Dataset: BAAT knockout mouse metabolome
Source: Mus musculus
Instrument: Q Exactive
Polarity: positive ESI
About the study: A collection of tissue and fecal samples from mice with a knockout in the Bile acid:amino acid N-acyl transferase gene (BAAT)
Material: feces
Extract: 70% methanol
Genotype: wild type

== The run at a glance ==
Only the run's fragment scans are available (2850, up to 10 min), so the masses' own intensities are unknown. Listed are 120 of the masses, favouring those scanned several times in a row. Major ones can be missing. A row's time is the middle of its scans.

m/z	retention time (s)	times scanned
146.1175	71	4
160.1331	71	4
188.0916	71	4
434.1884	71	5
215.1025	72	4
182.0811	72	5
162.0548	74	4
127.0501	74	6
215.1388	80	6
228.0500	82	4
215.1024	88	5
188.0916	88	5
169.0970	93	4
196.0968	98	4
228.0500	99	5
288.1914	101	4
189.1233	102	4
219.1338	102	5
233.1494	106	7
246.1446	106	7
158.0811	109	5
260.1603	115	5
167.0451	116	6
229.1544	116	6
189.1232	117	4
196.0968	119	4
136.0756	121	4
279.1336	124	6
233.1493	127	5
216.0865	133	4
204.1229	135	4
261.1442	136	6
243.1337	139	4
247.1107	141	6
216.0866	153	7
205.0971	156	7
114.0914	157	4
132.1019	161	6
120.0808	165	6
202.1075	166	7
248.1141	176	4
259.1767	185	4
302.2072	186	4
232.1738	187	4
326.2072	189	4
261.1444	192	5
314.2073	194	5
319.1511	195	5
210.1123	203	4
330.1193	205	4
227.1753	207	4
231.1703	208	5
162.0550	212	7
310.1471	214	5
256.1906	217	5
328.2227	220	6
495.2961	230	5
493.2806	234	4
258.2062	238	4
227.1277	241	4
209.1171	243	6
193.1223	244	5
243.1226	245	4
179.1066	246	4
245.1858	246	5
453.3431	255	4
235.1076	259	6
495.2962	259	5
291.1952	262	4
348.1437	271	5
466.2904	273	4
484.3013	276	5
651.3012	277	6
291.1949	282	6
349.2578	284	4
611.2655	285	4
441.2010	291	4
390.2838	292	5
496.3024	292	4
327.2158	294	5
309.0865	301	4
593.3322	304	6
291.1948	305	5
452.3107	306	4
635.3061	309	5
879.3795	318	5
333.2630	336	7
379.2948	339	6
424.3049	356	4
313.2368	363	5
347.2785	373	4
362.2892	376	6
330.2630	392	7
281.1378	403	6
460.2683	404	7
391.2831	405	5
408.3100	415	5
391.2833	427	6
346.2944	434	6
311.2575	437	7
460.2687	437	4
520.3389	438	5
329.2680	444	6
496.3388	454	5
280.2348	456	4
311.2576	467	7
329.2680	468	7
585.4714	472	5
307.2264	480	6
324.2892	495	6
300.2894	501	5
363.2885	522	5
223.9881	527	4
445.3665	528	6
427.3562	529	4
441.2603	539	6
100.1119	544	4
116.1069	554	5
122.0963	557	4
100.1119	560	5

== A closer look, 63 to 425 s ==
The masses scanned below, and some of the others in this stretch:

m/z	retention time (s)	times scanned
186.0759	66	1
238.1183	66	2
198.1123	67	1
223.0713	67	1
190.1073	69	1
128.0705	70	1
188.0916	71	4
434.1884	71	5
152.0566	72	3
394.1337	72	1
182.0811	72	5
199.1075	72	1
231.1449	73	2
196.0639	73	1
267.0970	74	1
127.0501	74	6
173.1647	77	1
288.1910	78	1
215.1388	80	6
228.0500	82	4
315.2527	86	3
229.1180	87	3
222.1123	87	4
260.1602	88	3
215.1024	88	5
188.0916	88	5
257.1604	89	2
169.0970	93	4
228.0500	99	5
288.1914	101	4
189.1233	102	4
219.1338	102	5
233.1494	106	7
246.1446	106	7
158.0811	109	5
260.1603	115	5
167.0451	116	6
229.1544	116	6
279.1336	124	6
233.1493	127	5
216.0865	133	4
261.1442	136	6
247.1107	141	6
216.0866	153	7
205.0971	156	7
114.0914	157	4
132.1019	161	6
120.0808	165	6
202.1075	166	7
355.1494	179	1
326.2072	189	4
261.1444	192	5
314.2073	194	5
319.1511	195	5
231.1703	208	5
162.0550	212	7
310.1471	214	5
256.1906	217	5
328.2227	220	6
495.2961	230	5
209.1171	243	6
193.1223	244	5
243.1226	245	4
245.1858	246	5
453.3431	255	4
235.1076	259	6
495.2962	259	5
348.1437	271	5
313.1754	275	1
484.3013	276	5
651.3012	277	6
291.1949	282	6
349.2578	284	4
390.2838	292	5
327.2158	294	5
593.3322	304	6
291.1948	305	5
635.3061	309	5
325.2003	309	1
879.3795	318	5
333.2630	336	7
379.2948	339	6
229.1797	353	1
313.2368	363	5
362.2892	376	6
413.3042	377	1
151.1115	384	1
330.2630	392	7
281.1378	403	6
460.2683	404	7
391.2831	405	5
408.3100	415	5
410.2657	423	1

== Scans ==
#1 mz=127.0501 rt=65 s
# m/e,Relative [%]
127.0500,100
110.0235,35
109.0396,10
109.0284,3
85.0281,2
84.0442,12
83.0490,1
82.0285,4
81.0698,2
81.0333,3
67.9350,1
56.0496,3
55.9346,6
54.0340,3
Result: Tentative: Thymine (C5H6N2O2, [M+H]+), Cc1cnc(O)nc1O, or a close isomer. Belongs to Organoheterocyclic compounds / Diazines.
Assigned peaks: 127.0500 C5H7N2O2+ precursor | 110.0235 C5H4NO2+ loss of NH3 | 109.0396 C5H5N2O+ loss of H2O | 84.0442 C4H6NO+ loss of HNCO | 82.0285 C4H4NO+ loss of CH3NO | 56.0496 C3H6N+ loss of C2HNO2 | 54.0340 C3H4N+ loss of C2H3NO2

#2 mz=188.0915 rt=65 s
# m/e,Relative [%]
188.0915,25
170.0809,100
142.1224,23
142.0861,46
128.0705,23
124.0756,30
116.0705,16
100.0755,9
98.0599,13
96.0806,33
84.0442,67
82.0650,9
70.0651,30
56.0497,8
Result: Ion C8H14NO4+, likely [M+H]+ of C8H13NO4; structure open.
Assigned peaks: 188.0915 C8H14NO4+ precursor | 170.0809 C8H12NO3+ loss of H2O | 142.0861 C7H12NO2+ loss of CH2O2 | 128.0705 C6H10NO2+ loss of C2H4O2 | 124.0756 C7H10NO+ loss of CH2O2 + H2O | 116.0705 C5H10NO2+ loss of C3H4O2 | 100.0755 C5H10NO+ loss of C3H4O3 | 98.0599 C5H8NO+ loss of C3H6O3 | 96.0806 C6H10N+ loss of C2H4O4 | 84.0442 C4H6NO+ | 82.0650 C5H8N+ | 70.0651 C4H8N+ | 56.0497 C3H6N+

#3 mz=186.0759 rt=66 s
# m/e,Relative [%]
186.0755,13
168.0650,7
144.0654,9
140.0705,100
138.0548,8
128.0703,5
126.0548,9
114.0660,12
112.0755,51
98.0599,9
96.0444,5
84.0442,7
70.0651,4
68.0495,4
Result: Composition C8H12NO4+; not identified further.
Assigned peaks: 186.0755 C8H12NO4+ precursor | 168.0650 C8H10NO3+ loss of H2O | 144.0654 C6H10NO3+ loss of C2H2O | 140.0705 C7H10NO2+ loss of CH2O2 | 138.0548 C7H8NO2+ loss of CH4O2 | 128.0703 C6H10NO2+ loss of C2H2O2 | 126.0548 C6H8NO2+ loss of C2H4O2 | 112.0755 C6H10NO+ loss of C2H2O3 | 98.0599 C5H8NO+ loss of C3H4O3 | 96.0444 C5H6NO+ loss of C3H6O3 | 84.0442 C4H6NO+ | 70.0651 C4H8N+ | 68.0495 C4H6N+

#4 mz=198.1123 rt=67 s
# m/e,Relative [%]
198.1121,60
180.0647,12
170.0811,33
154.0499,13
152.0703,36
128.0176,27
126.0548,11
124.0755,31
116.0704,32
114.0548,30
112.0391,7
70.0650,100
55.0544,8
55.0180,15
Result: Composition C10H16NO3+; not identified further.
Assigned peaks: 198.1121 C10H16NO3+ precursor | 170.0811 C8H12NO3+ loss of C2H4 | 154.0499 C7H8NO3+ loss of C3H8 | 152.0703 C8H10NO2+ loss of C2H6O | 126.0548 C6H8NO2+ loss of C4H8O | 124.0755 C7H10NO+ loss of C3H6O2 | 116.0704 C5H10NO2+ loss of C5H6O | 114.0548 C5H8NO2+ loss of C5H8O | 112.0391 C5H6NO2+ loss of C5H10O | 70.0650 C4H8N+ | 55.0544 C4H7+ | 55.0180 C3H3O+

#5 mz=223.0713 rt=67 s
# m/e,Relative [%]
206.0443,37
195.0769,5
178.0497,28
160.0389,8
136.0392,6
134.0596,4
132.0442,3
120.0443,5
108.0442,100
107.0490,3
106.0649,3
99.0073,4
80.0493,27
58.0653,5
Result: Ion formula probably C10H11N2O4+.
Assigned peaks: 206.0443 C10H8NO4+ loss of NH3 | 195.0769 C9H11N2O3+ loss of CO | 178.0497 C9H8NO3+ loss of CH3NO | 160.0389 C9H6NO2+ loss of CH5NO2 | 136.0392 C7H6NO2+ loss of C3H5NO2 | 134.0596 C8H8NO+ loss of C2H3NO3 | 120.0443 C7H6NO+ | 108.0442 C6H6NO+ | 80.0493 C5H6N+

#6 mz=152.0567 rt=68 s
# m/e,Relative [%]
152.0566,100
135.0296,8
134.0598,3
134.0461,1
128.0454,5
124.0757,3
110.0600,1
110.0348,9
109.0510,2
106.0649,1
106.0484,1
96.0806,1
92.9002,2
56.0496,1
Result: Composition C5H6N5O+; not identified further.
Assigned peaks: 152.0566 C5H6N5O+ precursor | 135.0296 C5H3N4O+ loss of NH3 | 134.0461 C5H4N5+ loss of H2O | 110.0348 C4H4N3O+ loss of CH2N2 | 109.0510 C4H5N4+ loss of HNCO | 56.0496 C3H6N+ loss of C2N4O

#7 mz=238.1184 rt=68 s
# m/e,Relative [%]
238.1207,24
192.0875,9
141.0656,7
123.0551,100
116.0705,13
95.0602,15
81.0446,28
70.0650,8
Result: Ion C11H16N3O3+, likely [M+H]+ of C11H15N3O3; structure open. Likely class: Carboxylic acids and derivatives.
Candidates for C11H15N3O3 [M+H]+, with the chance of each: O=C(O)C1CCCN1C(=O)CCc1c[nH]cn1 (in silico) (0.21) | none of these (0.79)
Assigned peaks: 238.1207 C11H16N3O3+ precursor | 141.0656 C6H9N2O2+ loss of C5H7NO | 123.0551 C6H7N2O+ | 116.0705 C5H10NO2+ | 95.0602 C5H7N2+ | 81.0446 C4H5N2+ | 70.0650 C4H8N+

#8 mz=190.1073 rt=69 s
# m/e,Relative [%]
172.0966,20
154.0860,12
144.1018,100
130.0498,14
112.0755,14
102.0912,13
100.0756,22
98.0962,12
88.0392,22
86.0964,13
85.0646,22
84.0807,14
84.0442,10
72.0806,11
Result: Composition C8H16NO4+; not identified further. Likely class: Carboxylic acids and derivatives.
Assigned peaks: 172.0966 C8H14NO3+ loss of H2O | 154.0860 C8H12NO2+ loss of 2 H2O | 144.1018 C7H14NO2+ loss of CH2O2 | 130.0498 C5H8NO3+ loss of C3H8O | 112.0755 C6H10NO+ loss of C2H6O3 | 102.0912 C5H12NO+ loss of C3H4O3 | 100.0756 C5H10NO+ loss of C3H6O3 | 98.0962 C6H12N+ loss of C2H4O4 | 88.0392 C3H6NO2+ | 86.0964 C5H12N+ | 85.0646 C5H9O+ | 84.0807 C5H10N+ | 84.0442 C4H6NO+ | 72.0806 C4H10N+

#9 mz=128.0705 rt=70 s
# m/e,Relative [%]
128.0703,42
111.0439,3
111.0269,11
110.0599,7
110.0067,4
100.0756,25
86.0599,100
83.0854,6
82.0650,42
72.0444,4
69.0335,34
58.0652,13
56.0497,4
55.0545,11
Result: Level 3: related to the [M+H-H2O]+ ion of 5-aminolevulinic acid, NCC(=O)CCC(=O)O, with +CH2 (+14.0157 Da). That gives C6H10NO2+. Most simply one more CH2 (methylated form or homolog), position undetermined. The formula is firmer than the structure.
Assigned peaks: 128.0703 C6H10NO2+ precursor | 111.0439 C6H7O2+ loss of NH3 | 110.0599 C6H8NO+ loss of H2O | 100.0756 C5H10NO+ loss of CO | 86.0599 C4H8NO+ loss of C2H2O | 82.0650 C5H8N+ loss of CH2O2 | 72.0444 C3H6NO+ loss of C3H4O | 69.0335 C4H5O+ loss of C2H5NO | 58.0652 C3H8N+ loss of C3H2O2 | 56.0497 C3H6N+ loss of C3H4O2

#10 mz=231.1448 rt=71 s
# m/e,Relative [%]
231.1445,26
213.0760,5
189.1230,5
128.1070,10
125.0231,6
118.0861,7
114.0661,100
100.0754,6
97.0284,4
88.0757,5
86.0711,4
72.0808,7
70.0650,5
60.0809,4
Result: Ion C9H19N4O3+, likely [M+H]+ of C9H18N4O3; structure open. Likely class: Carboxylic acids and derivatives.
Assigned peaks: 231.1445 C9H19N4O3+ precursor | 189.1230 C8H17N2O3+ loss of CH2N2 | 128.1070 C7H14NO+ | 125.0231 C6H5O3+ | 118.0861 C5H12NO2+ | 114.0661 C4H8N3O+ | 100.0754 C5H10NO+ | 97.0284 C5H5O2+ | 88.0757 C4H10NO+ | 72.0808 C4H10N+ | 70.0650 C4H8N+ | 60.0809 C3H10N+

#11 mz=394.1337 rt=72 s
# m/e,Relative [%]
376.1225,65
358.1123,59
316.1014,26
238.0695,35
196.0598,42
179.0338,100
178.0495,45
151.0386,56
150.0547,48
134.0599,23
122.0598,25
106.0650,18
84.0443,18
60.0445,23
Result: Composition C15H24NO11+; not identified further.
Assigned peaks: 376.1225 C15H22NO10+ loss of H2O | 358.1123 C15H20NO9+ loss of 2 H2O | 316.1014 C13H18NO8+ loss of C2H6O3 | 196.0598 C9H10NO4+ | 179.0338 C9H7O4+ | 178.0495 C9H8NO3+ | 151.0386 C8H7O3+ | 150.0547 C8H8NO2+ | 134.0599 C8H8NO+ | 122.0598 C7H8NO+ | 106.0650 C7H8N+ | 84.0443 C4H6NO+ | 60.0445 C2H6NO+

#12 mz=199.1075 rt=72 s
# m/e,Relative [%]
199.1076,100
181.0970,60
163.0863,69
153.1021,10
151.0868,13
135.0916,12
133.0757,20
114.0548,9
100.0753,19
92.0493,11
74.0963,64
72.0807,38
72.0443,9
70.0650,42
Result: Ion C9H15N2O3+, likely [M+H]+ of C9H14N2O3; structure open.
Candidates for C9H14N2O3 [M+H]+, with the chance of each: 2-Methyl-3-(2',3',4'-trihydroxybutyl)pyrazine, Cc1nccnc1CC(O)C(O)CO (0.19) | OCCc1cnc(CCO)c(CO)n1 (in silico) (0.04) | 4-(6-methylpyrazin-2-yl)butane-1,2,3-triol, Cc1cncc(CC(O)C(O)CO)n1 (0.03) | none of these (0.74)
Assigned peaks: 199.1076 C9H15N2O3+ precursor | 181.0970 C9H13N2O2+ loss of H2O | 163.0863 C9H11N2O+ loss of 2 H2O | 153.1021 C8H13N2O+ loss of CH2O2 | 151.0868 C8H11N2O+ loss of CH4O2 | 135.0916 C8H11N2+ loss of CH2O2 + H2O | 133.0757 C8H9N2+ | 114.0548 C5H8NO2+ loss of C4H7NO | 100.0753 C5H10NO+ loss of C4H5NO2 | 92.0493 C6H6N+ | 74.0963 C4H12N+ | 72.0807 C4H10N+ | 72.0443 C3H6NO+ | 70.0650 C4H8N+

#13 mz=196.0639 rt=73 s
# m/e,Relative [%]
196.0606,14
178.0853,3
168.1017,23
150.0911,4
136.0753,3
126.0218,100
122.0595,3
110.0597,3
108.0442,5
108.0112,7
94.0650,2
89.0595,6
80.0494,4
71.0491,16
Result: Ion C6H14NO4S+, likely [M+H]+ of C6H13NO4S; structure open.
Candidates for C6H13NO4S [M+H]+, with the chance of each: 2-(butanoylamino)ethanesulfonic acid, CCCC(=O)NCCS(=O)(=O)O (in silico) (0.21) | none of these (0.79)
Assigned peaks: 126.0218 C2H8NO3S+ loss of C4H6O | 108.0442 C6H6NO+ | 108.0112 C2H6NO2S+ loss of C4H8O2 | 89.0595 C4H9O2+ | 71.0491 C4H7O+

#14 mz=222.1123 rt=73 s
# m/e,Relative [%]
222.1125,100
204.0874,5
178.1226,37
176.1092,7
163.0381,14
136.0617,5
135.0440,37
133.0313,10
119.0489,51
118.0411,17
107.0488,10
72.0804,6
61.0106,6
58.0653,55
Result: Composition C12H16NO3+; not identified further.
Assigned peaks: 222.1125 C12H16NO3+ precursor | 178.1226 C11H16NO+ loss of CO2 | 163.0381 C9H7O3+ loss of C3H9N | 135.0440 C8H7O2+ loss of C4H9NO | 119.0489 C8H7O+ | 118.0411 C8H6O+• | 107.0488 C7H7O+ | 72.0804 C4H10N+ | 58.0653 C3H8N+

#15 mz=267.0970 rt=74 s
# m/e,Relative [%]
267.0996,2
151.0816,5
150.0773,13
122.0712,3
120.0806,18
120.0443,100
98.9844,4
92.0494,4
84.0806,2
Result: C12H14N2O5, seen as [M+H]+; assigned to Aminobenzoyl-glutamate, Nc1ccc(C(=O)NC(CCC(=O)O)C(=O)O)cc1. Likely class: Carboxylic acids and derivatives.
Candidates for C12H14N2O5 [M+H]+, with the chance of each: Aminobenzoyl-glutamate, Nc1ccc(C(=O)NC(CCC(=O)O)C(=O)O)cc1 (0.98) | none of these (0.02)
Assigned peaks: 267.0996 C12H15N2O5+ precursor | 120.0806 C8H10N+ | 120.0443 C7H6NO+ (*C(=O)c1ccc(N)cc1) | 92.0494 C6H6N+ (*c1ccc(N)cc1)

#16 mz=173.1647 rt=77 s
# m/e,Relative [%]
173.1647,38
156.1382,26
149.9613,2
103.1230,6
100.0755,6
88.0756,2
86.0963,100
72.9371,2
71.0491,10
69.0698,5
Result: Ion C9H21N2O+, likely [M+H]+ of C9H20N2O; structure open. Likely class: Carboximidic acids and derivatives.
Candidates for C9H20N2O [M+H]+, with the chance of each: N-(5-aminopentyl)butanamide, CCCC(=O)NCCCCCN (in silico) (0.11) | N-(5-aminopentyl)-2-methylpropanamide, CC(C)C(=O)NCCCCCN (0.05) | none of these (0.84)
Assigned peaks: 173.1647 C9H21N2O+ precursor | 156.1382 C9H18NO+ loss of NH3 | 103.1230 C5H15N2+ loss of C4H6O | 100.0755 C5H10NO+ loss of C4H11N | 86.0963 C5H12N+ loss of C4H9NO | 71.0491 C4H7O+ | 69.0698 C5H9+

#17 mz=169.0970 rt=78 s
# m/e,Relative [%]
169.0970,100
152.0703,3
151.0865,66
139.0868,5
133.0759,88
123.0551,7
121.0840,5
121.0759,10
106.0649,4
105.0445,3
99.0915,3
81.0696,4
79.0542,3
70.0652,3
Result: Composition C8H13N2O2+; not identified further.
Assigned peaks: 169.0970 C8H13N2O2+ precursor | 151.0865 C8H11N2O+ loss of H2O | 139.0868 C7H11N2O+ loss of CH2O | 133.0759 C8H9N2+ loss of 2 H2O | 123.0551 C6H7N2O+ loss of C2H6O | 121.0759 C7H9N2+ loss of CH4O2 | 106.0649 C7H8N+ loss of CH5NO2 | 81.0696 C6H9+ loss of C2H4N2O2

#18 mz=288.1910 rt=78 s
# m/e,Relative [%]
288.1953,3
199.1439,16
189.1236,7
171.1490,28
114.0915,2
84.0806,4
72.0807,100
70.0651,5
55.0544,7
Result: Ion C13H26N3O4+, likely [M+H]+ of C13H25N3O4; structure open. Likely class: Polypeptides.
Candidates for C13H25N3O4 [M+H]+, with the chance of each: Val-Val-Ala, CC(NC(=O)C(NC(=O)C(N)C(C)C)C(C)C)C(=O)O (0.27) | Val-Ala-Val, CC(NC(=O)C(N)C(C)C)C(=O)NC(C(=O)O)C(C)C (0.07) | none of these (0.66)
Assigned peaks: 199.1439 C10H19N2O2+ loss of C3H7NO2 | 189.1236 C8H17N2O3+ loss of C5H9NO | 171.1490 C9H19N2O+ | 72.0807 C4H10N+ | 70.0651 C4H8N+ | 55.0544 C4H7+

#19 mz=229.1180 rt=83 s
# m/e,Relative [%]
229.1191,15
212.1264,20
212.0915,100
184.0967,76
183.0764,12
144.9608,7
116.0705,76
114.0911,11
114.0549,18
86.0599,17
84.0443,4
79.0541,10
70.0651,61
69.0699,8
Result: Ion C10H17N2O4+, likely [M+H]+ of C10H16N2O4; structure open. Likely class: Carboxylic acids and derivatives.
Candidates for C10H16N2O4 [M+H]+, with the chance of each: NC(=O)CCCC(=O)N1CCCC1C(=O)O (in silico) (0.21) | none of these (0.79)
Assigned peaks: 229.1191 C10H17N2O4+ precursor | 212.0915 C10H14NO4+ loss of NH3 | 184.0967 C9H14NO3+ loss of CH3NO | 183.0764 C8H11N2O3+ loss of C2H6O | 116.0705 C5H10NO2+ | 114.0911 C6H12NO+ | 114.0549 C5H8NO2+ | 86.0599 C4H8NO+ | 84.0443 C4H6NO+ | 79.0541 C6H7+ | 70.0651 C4H8N+ | 69.0699 C5H9+

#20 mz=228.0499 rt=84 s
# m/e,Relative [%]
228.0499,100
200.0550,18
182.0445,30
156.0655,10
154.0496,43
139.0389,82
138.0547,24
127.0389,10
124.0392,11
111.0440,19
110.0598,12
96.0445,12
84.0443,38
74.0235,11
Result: Composition C9H10NO6+; not identified further. Likely class: Carboxylic acids and derivatives.
Assigned peaks: 228.0499 C9H10NO6+ precursor | 200.0550 C8H10NO5+ loss of CO | 182.0445 C8H8NO4+ loss of CH2O2 | 156.0655 C7H10NO3+ loss of C2O3 | 154.0496 C7H8NO3+ loss of C2H2O3 | 139.0389 C7H7O3+ loss of C2H3NO3 | 138.0547 C7H8NO2+ loss of C2H2O4 | 127.0389 C6H7O3+ | 124.0392 C6H6NO2+ | 111.0440 C6H7O2+ | 110.0598 C6H8NO+ | 96.0445 C5H6NO+ | 84.0443 C4H6NO+ | 74.0235 C2H4NO2+

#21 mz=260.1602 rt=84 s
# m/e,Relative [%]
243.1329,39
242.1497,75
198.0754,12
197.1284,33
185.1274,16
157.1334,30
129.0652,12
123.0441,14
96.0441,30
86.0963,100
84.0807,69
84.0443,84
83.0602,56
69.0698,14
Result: Ion C11H22N3O4+, likely [M+H]+ of C11H21N3O4; structure open. Likely class: Carboxylic acids and derivatives.
Candidates for C11H21N3O4 [M+H]+, with the chance of each: Gln-Ile, CCC(C)C(NC(=O)C(N)CCC(N)=O)C(=O)O (0.15) | Gln-Leu, CC(C)CC(NC(=O)C(N)CCC(N)=O)C(=O)O (0.04) | none of these (0.81)
Assigned peaks: 243.1329 C11H19N2O4+ loss of NH3 | 242.1497 C11H20N3O3+ loss of H2O | 197.1284 C10H17N2O2+ loss of CH5NO2 | 185.1274 C9H17N2O2+ loss of C2H5NO2 | 157.1334 C8H17N2O+ | 129.0652 C5H9N2O2+ | 123.0441 C7H7O2+ | 96.0441 C5H6NO+ | 86.0963 C5H12N+ | 84.0807 C5H10N+ | 84.0443 C4H6NO+ | 83.0602 C4H7N2+ | 69.0698 C5H9+

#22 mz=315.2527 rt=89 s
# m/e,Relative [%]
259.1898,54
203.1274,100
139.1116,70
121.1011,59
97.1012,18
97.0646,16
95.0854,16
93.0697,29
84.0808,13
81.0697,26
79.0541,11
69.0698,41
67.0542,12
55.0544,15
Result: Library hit: Dibutyl sebacate; C18H34O4; [M+H]+; CCCCOC(=O)CCCCCCCCC(=O)OCCCC. Belongs to Lipids and lipid-like molecules / Fatty Acyls.
Assigned peaks: 259.1898 C14H27O4+ (*OC(=O)CCCCCCCCC(=O)OCCCC) | 203.1274 C10H19O4+ | 139.1116 C9H15O+ | 121.1011 C9H13+ | 97.1012 C7H13+ | 97.0646 C6H9O+ | 95.0854 C7H11+ | 93.0697 C7H9+ | 81.0697 C6H9+ | 79.0541 C6H7+ | 69.0698 C5H9+ | 67.0542 C5H7+ | 55.0544 C4H7+

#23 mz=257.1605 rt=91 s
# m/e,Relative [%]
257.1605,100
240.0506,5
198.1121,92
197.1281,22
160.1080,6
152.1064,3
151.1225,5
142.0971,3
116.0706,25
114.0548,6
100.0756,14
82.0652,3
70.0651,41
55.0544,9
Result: Ion C11H21N4O3+, likely [M+H]+ of C11H20N4O3; structure open. Likely class: Carboxylic acids and derivatives.
Candidates for C11H20N4O3 [M+H]+, with the chance of each: N=C(N)NCCCCC(=O)N1CCCC1C(=O)O (in silico) (0.20) | none of these (0.80)
Assigned peaks: 257.1605 C11H21N4O3+ precursor | 198.1121 C10H16NO3+ loss of CH5N3 | 197.1281 C10H17N2O2+ loss of CH4N2O | 160.1080 C6H14N3O2+ loss of C5H7NO | 151.1225 C9H15N2+ | 116.0706 C5H10NO2+ | 114.0548 C5H8NO2+ | 100.0756 C5H10NO+ | 70.0651 C4H8N+ | 55.0544 C4H7+

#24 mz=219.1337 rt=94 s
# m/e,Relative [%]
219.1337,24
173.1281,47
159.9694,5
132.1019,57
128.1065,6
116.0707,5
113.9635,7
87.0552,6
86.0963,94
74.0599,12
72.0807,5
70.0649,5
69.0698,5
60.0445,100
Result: Putatively Serylleucine (C9H18N2O4, [M+H]+): CC(C)CC(NC(=O)C(N)CO)C(=O)O Ambiguous: Ser-Ile (CCC(C)C(NC(=O)C(N)CO)C(=O)O) fits too. (Organic acids and derivatives > Carboxylic acids and derivatives).
Assigned peaks: 219.1337 C9H19N2O4+ precursor | 173.1281 C8H17N2O2+ loss of CH2O2 | 132.1019 C6H14NO2+ loss of C3H5NO2 | 128.1065 C7H14NO+ loss of C2H5NO3 | 87.0552 C3H7N2O+ | 86.0963 C5H12N+ | 74.0599 C3H8NO+ | 72.0807 C4H10N+ | 70.0649 C4H8N+ | 69.0698 C5H9+ | 60.0445 C2H6NO+

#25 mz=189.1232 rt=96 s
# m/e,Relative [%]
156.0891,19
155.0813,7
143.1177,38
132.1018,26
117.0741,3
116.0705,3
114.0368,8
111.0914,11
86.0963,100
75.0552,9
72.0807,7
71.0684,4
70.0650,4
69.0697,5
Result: Ion C8H17N2O3+, likely [M+H]+ of C8H16N2O3; structure open. Likely class: Carboxylic acids and derivatives.
Candidates for C8H16N2O3 [M+H]+, with the chance of each: Gly-Ile, CCC(C)C(NC(=O)CN)C(=O)O (0.15) | Gly-Leu, CC(C)CC(NC(=O)CN)C(=O)O (0.12) | none of these (0.73)
Assigned peaks: 155.0813 C7H11N2O2+ | 143.1177 C7H15N2O+ loss of CH2O2 | 132.1018 C6H14NO2+ loss of C2H3NO | 111.0914 C6H11N2+ loss of C2H6O3 | 86.0963 C5H12N+ | 75.0552 C2H7N2O+ | 72.0807 C4H10N+ | 70.0650 C4H8N+ | 69.0697 C5H9+

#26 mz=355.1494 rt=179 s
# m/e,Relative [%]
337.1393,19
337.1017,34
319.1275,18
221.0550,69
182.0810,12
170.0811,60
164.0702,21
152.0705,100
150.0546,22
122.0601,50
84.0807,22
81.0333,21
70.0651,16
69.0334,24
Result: Ion formula probably C16H23N2O7+.
Assigned peaks: 337.1393 C16H21N2O6+ loss of H2O | 319.1275 C16H19N2O5+ loss of 2 H2O | 221.0550 C10H9N2O4+ | 182.0810 C9H12NO3+ | 170.0811 C8H12NO3+ | 164.0702 C9H10NO2+ | 152.0705 C8H10NO2+ | 150.0546 C8H8NO2+ | 122.0601 C7H8NO+ | 84.0807 C5H10N+ | 81.0333 C5H5O+ | 70.0651 C4H8N+ | 69.0334 C4H5O+

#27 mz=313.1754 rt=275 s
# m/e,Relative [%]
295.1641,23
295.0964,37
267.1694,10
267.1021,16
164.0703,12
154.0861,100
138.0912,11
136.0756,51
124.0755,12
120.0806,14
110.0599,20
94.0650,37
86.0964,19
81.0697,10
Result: Ion C15H25N2O5+; neutral C15H24N2O5, RDBE 5; structure open.
Assigned peaks: 295.1641 C15H23N2O4+ loss of H2O | 267.1694 C14H23N2O3+ loss of CH2O2 | 164.0703 C9H10NO2+ | 154.0861 C8H12NO2+ | 138.0912 C8H12NO+ | 136.0756 C8H10NO+ | 124.0755 C7H10NO+ | 120.0806 C8H10N+ | 110.0599 C6H8NO+ | 94.0650 C6H8N+ | 86.0964 C5H12N+ | 81.0697 C6H9+

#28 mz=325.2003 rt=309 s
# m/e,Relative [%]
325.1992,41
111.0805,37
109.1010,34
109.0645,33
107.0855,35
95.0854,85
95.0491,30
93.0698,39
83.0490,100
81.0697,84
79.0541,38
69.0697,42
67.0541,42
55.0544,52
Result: Composition C18H29O5+; not identified further.
Assigned peaks: 325.1992 C18H29O5+ precursor | 111.0805 C7H11O+ | 109.1010 C8H13+ | 109.0645 C7H9O+ | 107.0855 C8H11+ | 95.0854 C7H11+ | 95.0491 C6H7O+ | 93.0698 C7H9+ | 83.0490 C5H7O+ | 81.0697 C6H9+ | 79.0541 C6H7+ | 69.0697 C5H9+ | 67.0541 C5H7+ | 55.0544 C4H7+

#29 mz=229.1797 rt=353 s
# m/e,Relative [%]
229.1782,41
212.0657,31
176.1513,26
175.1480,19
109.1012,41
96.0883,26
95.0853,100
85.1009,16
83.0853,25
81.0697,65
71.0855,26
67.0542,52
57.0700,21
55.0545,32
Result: Composition C13H25O3+; not identified further. Another ion of the same compound would help confirm this.
Assigned peaks: 229.1782 C13H25O3+ precursor | 175.1480 C13H19+ loss of 3 H2O | 109.1012 C8H13+ | 95.0853 C7H11+ | 85.1009 C6H13+ | 83.0853 C6H11+ | 81.0697 C6H9+ | 71.0855 C5H11+ | 67.0542 C5H7+ | 57.0700 C4H9+ | 55.0545 C4H7+

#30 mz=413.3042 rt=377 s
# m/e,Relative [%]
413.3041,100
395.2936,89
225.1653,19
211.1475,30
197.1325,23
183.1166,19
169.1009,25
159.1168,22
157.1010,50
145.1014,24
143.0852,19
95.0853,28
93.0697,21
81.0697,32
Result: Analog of 9-acetyl-17-hydroxy-10,14-dimethyl-20-oxahexacyclo[11.9.0.0<2,10>.0<4,9>.0<14, 19>.0<19,21>]docosane (CC(=O)C12CCCCC1CC1C3CC4OC45CC(O)CCC5(C)C3CCC12C); mass difference +26.0157, +C2H2. That gives C27H40O3 ([M+H]+). Treat the relationship as a lead only.
Assigned peaks: 413.3041 C27H41O3+ precursor | 395.2936 C27H39O2+ loss of H2O | 211.1475 C16H19+ | 197.1325 C15H17+ | 183.1166 C14H15+ | 169.1009 C13H13+ | 159.1168 C12H15+ | 157.1010 C12H13+ | 145.1014 C11H13+ | 143.0852 C11H11+ | 95.0853 C7H11+ | 93.0697 C7H9+ | 81.0697 C6H9+

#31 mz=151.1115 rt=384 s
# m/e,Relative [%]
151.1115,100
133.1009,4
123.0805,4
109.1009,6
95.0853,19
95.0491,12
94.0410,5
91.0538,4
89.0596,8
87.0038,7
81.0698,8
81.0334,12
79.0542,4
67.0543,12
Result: Composition C10H15O+; not identified further.
Assigned peaks: 151.1115 C10H15O+ precursor | 133.1009 C10H13+ loss of H2O | 123.0805 C8H11O+ loss of C2H4 | 109.1009 C8H13+ loss of C2H2O | 95.0853 C7H11+ loss of C3H4O | 95.0491 C6H7O+ loss of C4H8 | 94.0410 C6H6O+• | 91.0538 C7H7+ loss of C3H8O | 81.0698 C6H9+ loss of C4H6O | 81.0334 C5H5O+ loss of C5H10 | 79.0542 C6H7+ loss of C4H8O | 67.0543 C5H7+ loss of C5H8O

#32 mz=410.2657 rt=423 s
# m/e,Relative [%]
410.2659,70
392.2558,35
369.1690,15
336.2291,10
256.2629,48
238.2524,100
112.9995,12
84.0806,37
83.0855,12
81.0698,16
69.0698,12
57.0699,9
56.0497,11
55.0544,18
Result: Ion formula probably C19H41NO6P+. Likely class: Glycerophospholipids.
Assigned peaks: 410.2659 C19H41NO6P+ precursor | 392.2558 C19H39NO5P+ loss of H2O | 336.2291 C16H35NO4P+ loss of C3H6O2 | 256.2629 C16H34NO+ | 238.2524 C16H32N+ | 112.9995 CH6O4P+ | 84.0806 C5H10N+ | 83.0855 C6H11+ | 81.0698 C6H9+ | 69.0698 C5H9+ | 57.0699 C4H9+ | 56.0497 C3H6N+ | 55.0544 C4H7+

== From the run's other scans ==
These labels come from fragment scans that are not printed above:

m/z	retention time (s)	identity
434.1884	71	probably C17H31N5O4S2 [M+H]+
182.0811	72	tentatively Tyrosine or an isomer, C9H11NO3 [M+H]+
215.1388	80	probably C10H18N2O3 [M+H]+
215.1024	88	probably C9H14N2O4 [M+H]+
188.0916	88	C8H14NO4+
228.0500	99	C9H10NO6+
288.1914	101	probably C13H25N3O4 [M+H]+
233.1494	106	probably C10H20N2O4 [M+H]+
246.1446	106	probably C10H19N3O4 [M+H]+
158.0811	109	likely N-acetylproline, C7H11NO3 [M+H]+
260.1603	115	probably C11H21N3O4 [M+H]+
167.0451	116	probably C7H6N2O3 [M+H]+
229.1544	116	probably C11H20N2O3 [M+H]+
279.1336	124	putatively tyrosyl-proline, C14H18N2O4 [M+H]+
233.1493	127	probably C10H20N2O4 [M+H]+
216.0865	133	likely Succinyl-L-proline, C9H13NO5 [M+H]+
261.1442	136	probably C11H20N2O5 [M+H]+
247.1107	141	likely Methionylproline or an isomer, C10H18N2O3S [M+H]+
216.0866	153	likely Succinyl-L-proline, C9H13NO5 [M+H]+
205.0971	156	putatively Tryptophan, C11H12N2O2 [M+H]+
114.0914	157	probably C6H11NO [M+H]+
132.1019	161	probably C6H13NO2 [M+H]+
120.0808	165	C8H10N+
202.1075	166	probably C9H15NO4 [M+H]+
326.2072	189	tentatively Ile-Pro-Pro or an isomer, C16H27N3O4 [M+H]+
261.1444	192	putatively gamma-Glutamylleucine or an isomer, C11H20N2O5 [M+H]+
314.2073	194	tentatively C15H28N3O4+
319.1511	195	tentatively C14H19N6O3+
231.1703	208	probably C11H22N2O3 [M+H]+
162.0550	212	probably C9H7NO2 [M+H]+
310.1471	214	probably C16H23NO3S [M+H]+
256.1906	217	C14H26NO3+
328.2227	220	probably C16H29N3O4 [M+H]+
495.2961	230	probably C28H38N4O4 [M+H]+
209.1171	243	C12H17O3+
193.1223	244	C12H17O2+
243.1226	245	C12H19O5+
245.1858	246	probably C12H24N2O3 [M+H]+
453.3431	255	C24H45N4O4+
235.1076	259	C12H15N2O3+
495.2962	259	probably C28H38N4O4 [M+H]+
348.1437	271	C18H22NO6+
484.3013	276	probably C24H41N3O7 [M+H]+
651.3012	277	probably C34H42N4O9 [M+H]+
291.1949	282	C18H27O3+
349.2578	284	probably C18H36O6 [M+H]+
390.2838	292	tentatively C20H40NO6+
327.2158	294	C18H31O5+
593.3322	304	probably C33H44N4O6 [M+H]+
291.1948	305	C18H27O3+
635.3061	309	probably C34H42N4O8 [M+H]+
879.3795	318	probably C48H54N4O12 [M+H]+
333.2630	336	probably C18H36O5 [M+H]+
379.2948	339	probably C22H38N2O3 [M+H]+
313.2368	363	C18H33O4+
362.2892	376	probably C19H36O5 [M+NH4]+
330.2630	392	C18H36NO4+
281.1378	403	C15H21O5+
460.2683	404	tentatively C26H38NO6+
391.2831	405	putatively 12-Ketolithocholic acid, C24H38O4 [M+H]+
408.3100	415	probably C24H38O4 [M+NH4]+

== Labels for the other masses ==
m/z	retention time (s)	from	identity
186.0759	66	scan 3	C8H12NO4+
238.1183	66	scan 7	probably C11H15N3O3 [M+H]+
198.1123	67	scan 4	C10H16NO3+
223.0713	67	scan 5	tentatively C10H11N2O4+
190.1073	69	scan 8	C8H16NO4+
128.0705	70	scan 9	C6H10NO2+
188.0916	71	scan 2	probably C8H13NO4 [M+H]+
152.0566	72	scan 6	C5H6N5O+
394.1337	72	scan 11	C15H24NO11+
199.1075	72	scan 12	probably C9H14N2O3 [M+H]+
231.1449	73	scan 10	probably C9H18N4O3 [M+H]+
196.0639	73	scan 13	probably C6H13NO4S [M+H]+
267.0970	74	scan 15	Aminobenzoyl-glutamate, C12H14N2O5 [M+H]+
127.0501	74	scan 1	tentatively Thymine or an isomer, C5H6N2O2 [M+H]+
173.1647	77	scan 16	probably C9H20N2O [M+H]+
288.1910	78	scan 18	probably C13H25N3O4 [M+H]+
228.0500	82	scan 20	C9H10NO6+
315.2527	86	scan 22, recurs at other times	putatively Dibutyl sebacate, C18H34O4 [M+H]+, usually a lab contaminant (perhaps background, or a peak's tail)
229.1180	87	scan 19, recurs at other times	probably C10H16N2O4 [M+H]+ (perhaps background, or a peak's tail)
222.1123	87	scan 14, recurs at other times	C12H16NO3+ (perhaps background, or a peak's tail)
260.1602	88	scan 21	probably C11H21N3O4 [M+H]+
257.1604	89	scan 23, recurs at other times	probably C11H20N4O3 [M+H]+ (perhaps background, or a peak's tail)
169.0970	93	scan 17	C8H13N2O2+
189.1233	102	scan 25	probably C8H16N2O3 [M+H]+
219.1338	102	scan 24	putatively Serylleucine or an isomer, C9H18N2O4 [M+H]+
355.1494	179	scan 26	tentatively C16H23N2O7+
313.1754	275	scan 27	C15H25N2O5+
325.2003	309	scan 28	C18H29O5+
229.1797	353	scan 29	probably C13H25O3+
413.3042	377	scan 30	probably C27H40O3 [M+H]+
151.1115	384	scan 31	C10H15O+
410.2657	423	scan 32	tentatively C19H41NO6P+